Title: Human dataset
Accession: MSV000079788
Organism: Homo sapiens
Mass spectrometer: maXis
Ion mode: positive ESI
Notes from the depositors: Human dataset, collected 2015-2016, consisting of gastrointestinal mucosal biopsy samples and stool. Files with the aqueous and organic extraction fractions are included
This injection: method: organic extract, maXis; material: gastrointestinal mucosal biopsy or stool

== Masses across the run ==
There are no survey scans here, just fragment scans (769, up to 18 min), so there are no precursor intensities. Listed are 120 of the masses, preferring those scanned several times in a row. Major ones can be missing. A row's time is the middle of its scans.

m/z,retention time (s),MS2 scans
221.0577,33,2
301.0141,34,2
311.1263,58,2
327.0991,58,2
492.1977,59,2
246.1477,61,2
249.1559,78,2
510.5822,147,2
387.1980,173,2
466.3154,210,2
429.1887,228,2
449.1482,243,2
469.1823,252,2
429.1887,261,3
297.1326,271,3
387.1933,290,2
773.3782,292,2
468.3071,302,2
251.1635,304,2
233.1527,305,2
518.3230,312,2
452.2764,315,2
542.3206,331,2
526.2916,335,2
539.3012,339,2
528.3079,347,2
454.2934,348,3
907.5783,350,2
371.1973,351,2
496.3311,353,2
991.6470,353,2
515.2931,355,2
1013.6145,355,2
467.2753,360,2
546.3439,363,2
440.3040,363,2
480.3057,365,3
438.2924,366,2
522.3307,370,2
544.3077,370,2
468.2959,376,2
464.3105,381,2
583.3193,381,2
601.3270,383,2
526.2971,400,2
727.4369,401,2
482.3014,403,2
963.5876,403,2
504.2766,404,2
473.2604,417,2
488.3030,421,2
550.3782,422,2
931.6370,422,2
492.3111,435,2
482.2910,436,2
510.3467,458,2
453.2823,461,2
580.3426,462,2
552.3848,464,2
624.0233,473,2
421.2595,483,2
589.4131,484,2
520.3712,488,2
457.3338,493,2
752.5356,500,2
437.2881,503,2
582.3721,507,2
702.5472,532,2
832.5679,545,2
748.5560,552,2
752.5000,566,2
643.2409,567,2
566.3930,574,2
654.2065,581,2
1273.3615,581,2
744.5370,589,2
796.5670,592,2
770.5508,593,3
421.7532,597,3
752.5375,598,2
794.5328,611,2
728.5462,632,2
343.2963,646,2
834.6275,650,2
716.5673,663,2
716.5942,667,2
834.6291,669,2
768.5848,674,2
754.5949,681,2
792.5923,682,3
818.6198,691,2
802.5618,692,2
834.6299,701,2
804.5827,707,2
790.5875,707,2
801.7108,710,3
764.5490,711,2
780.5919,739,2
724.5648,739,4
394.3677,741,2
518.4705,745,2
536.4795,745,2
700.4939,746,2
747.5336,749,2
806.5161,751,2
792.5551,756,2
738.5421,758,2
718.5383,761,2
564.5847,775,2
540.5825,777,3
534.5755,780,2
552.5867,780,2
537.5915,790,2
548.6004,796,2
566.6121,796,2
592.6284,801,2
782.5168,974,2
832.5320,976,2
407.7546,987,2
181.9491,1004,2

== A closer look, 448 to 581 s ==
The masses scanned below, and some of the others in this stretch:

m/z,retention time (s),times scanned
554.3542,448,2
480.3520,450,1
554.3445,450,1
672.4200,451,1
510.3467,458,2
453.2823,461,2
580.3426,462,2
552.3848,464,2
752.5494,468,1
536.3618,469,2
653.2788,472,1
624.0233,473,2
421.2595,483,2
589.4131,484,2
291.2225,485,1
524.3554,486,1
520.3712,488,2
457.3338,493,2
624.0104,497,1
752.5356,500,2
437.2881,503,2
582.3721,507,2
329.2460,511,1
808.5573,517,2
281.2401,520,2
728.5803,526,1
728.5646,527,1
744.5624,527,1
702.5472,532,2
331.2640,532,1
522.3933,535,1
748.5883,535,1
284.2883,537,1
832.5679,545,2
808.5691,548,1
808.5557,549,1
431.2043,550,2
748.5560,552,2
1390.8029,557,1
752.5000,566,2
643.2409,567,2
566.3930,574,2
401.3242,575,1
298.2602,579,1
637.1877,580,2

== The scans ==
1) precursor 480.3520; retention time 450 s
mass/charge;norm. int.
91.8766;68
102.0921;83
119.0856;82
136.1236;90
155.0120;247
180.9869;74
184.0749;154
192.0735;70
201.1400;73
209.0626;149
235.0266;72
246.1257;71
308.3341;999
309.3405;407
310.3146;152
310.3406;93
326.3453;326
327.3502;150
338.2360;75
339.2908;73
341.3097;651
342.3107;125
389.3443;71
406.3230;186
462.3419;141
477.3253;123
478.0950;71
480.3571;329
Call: Neutral losses: H2O to 462.3419. Fragments with one fitting formula: 119.0856 C9H11+, 102.0921 C5H12NO+. No confident formula. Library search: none.

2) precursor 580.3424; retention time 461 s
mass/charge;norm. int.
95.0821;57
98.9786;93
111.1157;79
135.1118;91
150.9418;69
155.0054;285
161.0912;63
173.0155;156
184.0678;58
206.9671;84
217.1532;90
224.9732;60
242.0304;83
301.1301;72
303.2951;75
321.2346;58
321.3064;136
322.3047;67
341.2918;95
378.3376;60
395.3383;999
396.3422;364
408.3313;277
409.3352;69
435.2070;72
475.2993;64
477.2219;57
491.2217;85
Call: Fragments with one fitting formula: 135.1118 C5H15N2O2+, 111.1157 C8H15+. No confident formula. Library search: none.

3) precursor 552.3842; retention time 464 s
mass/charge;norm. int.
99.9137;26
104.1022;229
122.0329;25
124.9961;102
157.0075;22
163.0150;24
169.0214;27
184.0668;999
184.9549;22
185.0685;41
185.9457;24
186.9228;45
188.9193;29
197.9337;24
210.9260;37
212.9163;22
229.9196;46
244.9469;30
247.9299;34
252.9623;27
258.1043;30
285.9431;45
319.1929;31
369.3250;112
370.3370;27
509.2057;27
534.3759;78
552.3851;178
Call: Best ion formula, uncertain: C31H54NO7+. The call may need more than this one scan. Much of the strong signal is not assigned to this ion.

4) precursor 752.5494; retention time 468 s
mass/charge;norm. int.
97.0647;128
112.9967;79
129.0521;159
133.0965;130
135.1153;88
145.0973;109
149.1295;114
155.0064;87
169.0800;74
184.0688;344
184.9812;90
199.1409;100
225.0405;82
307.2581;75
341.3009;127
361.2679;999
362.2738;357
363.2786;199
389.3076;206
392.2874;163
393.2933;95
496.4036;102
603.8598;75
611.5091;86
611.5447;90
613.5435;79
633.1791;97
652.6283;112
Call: Best ion formula, uncertain: C41H80NNaO7P+. This ion alone may not settle the call. Confidence 0.57.
Peak assignments: m/z 97.0647 C6H9O+; m/z 129.0521 C4H10NaO3+; m/z 184.9812 CH7NaO7P+; m/z 307.2581 C18H36NaO2+; m/z 361.2679 C21H38NaO3+; m/z 611.5091 C35H73NaO4P+; m/z 611.5447 C36H77NaO3P+

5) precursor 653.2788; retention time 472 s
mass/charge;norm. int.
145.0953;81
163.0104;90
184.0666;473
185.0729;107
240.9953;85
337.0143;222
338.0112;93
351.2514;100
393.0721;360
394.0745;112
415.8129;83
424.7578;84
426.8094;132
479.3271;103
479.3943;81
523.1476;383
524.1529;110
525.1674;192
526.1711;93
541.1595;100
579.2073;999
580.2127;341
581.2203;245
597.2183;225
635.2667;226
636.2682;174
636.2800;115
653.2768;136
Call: Neutral losses: H2O to 635.2667, C4H8 to 597.2183. No confident formula. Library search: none.

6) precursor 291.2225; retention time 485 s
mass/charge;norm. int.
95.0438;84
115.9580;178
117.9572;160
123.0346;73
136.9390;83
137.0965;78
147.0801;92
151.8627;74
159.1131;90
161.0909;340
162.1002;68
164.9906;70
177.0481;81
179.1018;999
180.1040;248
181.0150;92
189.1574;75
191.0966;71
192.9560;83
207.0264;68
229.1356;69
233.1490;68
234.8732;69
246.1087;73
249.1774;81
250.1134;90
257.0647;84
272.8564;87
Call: No confident formula. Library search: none.

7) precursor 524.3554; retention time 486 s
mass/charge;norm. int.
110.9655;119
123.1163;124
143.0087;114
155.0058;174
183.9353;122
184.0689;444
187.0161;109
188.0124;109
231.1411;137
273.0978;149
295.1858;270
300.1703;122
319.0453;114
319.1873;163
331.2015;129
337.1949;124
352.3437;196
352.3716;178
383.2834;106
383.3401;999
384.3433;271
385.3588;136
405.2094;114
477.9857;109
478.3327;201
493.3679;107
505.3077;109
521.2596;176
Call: Fragments with one fitting formula: 123.1163 C9H15+. No confident formula. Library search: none.

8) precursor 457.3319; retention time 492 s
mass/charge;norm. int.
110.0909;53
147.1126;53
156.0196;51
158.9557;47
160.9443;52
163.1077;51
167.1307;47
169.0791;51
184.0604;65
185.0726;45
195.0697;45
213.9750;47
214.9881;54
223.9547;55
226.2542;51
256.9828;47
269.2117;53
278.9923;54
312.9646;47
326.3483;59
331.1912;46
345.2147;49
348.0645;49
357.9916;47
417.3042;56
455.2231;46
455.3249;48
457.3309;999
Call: Best ion formula, uncertain: C29H45O4+. A better scan would help confirm this.

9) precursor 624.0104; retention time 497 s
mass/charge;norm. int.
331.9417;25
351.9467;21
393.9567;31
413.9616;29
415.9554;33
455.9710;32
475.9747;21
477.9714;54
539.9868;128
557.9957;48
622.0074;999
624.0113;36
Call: Reads as inorganic or metal-containing ion. Confidence 0.80.

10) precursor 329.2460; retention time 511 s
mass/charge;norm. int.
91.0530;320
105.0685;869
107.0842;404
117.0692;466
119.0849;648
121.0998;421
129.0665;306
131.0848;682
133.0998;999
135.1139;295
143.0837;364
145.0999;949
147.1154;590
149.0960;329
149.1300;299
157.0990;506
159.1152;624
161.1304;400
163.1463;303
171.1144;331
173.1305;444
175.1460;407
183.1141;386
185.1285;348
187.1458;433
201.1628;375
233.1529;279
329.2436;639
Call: The ion is C22H33O2+. Confidence 1.00.
Peak assignments: m/z 91.0530 C7H7+; m/z 105.0685 C8H9+; m/z 107.0842 C8H11+; m/z 117.0692 C9H9+; m/z 119.0849 C9H11+; m/z 121.0998 C9H13+; m/z 131.0848 C10H11+; m/z 133.0998 C10H13+; m/z 145.0999 C11H13+; m/z 147.1154 C11H15+; m/z 149.0960 C10H13O+; m/z 159.1152 C12H15+; m/z 163.1463 C12H19+; m/z 173.1305 C13H17+; m/z 201.1628 C15H21+; m/z 233.1529 C15H21O2+ (loss of C7H12); m/z 329.2436 C22H33O2+ (precursor)

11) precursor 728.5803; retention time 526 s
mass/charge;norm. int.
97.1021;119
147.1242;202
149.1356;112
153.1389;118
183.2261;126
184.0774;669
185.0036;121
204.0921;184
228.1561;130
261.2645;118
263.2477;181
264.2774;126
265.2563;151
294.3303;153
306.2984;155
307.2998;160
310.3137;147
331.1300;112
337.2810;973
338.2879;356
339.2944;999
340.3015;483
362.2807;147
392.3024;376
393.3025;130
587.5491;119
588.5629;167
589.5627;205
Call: Fragments with one fitting formula: 153.1389 C9H17N2+, 147.1242 C5H15N4O+, 97.1021 C7H13+. No confident formula. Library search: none.

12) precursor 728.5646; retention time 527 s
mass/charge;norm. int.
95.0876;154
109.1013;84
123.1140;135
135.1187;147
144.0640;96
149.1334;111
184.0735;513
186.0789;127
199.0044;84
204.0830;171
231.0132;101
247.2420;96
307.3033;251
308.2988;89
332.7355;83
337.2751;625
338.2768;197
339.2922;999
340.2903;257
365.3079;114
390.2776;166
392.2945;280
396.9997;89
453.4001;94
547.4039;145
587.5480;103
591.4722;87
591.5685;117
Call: Neutral losses: C2H8NO4P to 587.5480. Fragments with one fitting formula: 149.1334 C11H17+, 109.1013 C8H13+. No confident formula. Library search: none.

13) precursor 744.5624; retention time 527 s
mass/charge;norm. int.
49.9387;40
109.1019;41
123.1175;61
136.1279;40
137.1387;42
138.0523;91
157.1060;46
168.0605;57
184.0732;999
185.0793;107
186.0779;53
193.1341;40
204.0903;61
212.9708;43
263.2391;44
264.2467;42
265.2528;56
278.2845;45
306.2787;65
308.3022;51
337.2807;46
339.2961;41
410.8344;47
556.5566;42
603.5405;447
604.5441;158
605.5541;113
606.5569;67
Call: Neutral losses: C2H8NO4P to 603.5405. Fragments with one fitting formula: 123.1175 C9H15+. No confident formula. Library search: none.

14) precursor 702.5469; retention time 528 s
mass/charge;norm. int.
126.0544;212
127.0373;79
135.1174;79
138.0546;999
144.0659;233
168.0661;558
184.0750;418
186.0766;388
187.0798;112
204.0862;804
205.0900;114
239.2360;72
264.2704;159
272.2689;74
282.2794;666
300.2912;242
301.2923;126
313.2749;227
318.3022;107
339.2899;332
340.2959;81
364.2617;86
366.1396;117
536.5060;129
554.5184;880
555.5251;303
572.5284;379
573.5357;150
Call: Best ion formula, uncertain: C39H77NO7P+. A better scan would help confirm this. Confidence 0.54.
Peak assignments: m/z 126.0544 C6H8NO2+; m/z 127.0373 C6H7O3+; m/z 135.1174 C10H15+; m/z 138.0546 C7H8NO2+; m/z 144.0659 C6H10NO3+; m/z 168.0661 C8H10NO3+; m/z 184.0750 C12H10NO+; m/z 186.0766 C8H12NO4+; m/z 239.2360 C16H31O+; m/z 282.2794 C18H36NO+; m/z 300.2912 C18H38NO2+; m/z 339.2899 C21H39O3+; m/z 573.5357 C35H74O3P+

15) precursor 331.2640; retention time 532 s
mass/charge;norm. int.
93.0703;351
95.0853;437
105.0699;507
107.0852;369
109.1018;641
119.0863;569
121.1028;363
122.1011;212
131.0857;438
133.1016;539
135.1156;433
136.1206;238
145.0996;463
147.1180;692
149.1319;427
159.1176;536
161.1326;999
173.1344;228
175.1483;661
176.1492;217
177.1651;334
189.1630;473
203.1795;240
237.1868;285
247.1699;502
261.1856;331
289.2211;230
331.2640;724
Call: The ion is C22H35O2+. Confidence 1.00.
Peak assignments: m/z 93.0703 C7H9+; m/z 95.0853 C7H11+; m/z 105.0699 C8H9+; m/z 107.0852 C8H11+; m/z 109.1018 C8H13+; m/z 119.0863 C9H11+; m/z 131.0857 C10H11+; m/z 133.1016 C10H13+; m/z 135.1156 C10H15+; m/z 145.0996 C11H13+; m/z 149.1319 C11H17+; m/z 159.1176 C12H15+; m/z 161.1326 C12H17+; m/z 175.1483 C13H19+; m/z 189.1630 C14H21+; m/z 203.1795 C15H23+; m/z 247.1699 C16H23O2+ (loss of C6H12); m/z 261.1856 C17H25O2+ (loss of C5H10); m/z 331.2640 C22H35O2+ (precursor)

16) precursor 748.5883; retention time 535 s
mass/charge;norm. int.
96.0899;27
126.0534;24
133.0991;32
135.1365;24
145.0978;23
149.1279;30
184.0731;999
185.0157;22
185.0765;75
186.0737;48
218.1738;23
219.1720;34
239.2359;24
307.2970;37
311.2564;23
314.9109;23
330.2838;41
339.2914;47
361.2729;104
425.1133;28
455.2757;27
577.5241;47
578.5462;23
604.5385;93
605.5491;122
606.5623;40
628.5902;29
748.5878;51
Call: Likely the lipid PC 33:0 (C41H82NO8P, [M+H]+). Confidence 0.88.
Peak assignments: m/z 184.0731 C5H15NO4P+; m/z 361.2729 C23H37O3+; m/z 604.5385 C35H75NO4P+; m/z 605.5491 C39H73O4+; m/z 748.5878 C41H83NO8P+ (precursor)

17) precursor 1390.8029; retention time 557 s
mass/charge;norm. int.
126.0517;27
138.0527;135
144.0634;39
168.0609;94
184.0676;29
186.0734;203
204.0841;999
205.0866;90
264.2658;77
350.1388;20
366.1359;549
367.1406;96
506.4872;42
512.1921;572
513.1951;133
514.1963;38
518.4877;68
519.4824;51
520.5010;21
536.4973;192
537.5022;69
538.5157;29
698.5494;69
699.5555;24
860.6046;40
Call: Best ion formula, uncertain: C66H121N2O28+. The selected precursor is its M+1 isotope peak.

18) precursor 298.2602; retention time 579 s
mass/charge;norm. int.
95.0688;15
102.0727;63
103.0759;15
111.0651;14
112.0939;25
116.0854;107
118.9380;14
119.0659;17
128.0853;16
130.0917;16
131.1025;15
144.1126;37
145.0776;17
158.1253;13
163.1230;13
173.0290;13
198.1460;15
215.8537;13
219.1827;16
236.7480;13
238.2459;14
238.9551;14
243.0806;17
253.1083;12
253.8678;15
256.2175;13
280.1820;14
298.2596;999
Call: Fragments with one fitting formula: 111.0651 C4H7N4+. No confident formula. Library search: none.

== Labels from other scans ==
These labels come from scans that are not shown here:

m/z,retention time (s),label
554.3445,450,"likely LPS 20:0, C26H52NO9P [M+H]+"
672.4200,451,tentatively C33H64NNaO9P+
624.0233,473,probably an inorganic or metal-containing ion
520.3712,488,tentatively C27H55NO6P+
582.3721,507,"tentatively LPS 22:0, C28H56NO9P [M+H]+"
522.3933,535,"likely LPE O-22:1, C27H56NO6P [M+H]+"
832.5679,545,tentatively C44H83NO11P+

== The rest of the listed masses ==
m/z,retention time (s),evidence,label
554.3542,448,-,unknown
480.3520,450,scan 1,unknown
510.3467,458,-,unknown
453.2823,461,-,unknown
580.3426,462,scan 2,unknown
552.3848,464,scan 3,tentatively C31H54NO7+ (the spectrum may be mixed)
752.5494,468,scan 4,tentatively C41H80NNaO7P+
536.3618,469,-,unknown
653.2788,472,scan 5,unknown
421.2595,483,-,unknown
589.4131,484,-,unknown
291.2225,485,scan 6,unknown
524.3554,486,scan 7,unknown
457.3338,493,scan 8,tentatively C29H45O4+
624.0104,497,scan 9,probably an inorganic or metal-containing ion
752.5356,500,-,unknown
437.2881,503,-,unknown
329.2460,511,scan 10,C22H33O2+
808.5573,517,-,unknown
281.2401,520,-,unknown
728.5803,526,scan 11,unknown
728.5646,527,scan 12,unknown
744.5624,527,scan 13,unknown
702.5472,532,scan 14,tentatively C39H77NO7P+
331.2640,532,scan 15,C22H35O2+
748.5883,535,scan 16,"likely PC 33:0, C41H82NO8P [M+H]+"
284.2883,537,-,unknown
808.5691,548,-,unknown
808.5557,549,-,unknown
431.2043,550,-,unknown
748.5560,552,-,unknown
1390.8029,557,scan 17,perhaps an isotope peak of C66H121N2O28+
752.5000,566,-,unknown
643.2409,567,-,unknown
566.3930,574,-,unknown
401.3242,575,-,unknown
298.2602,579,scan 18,unknown
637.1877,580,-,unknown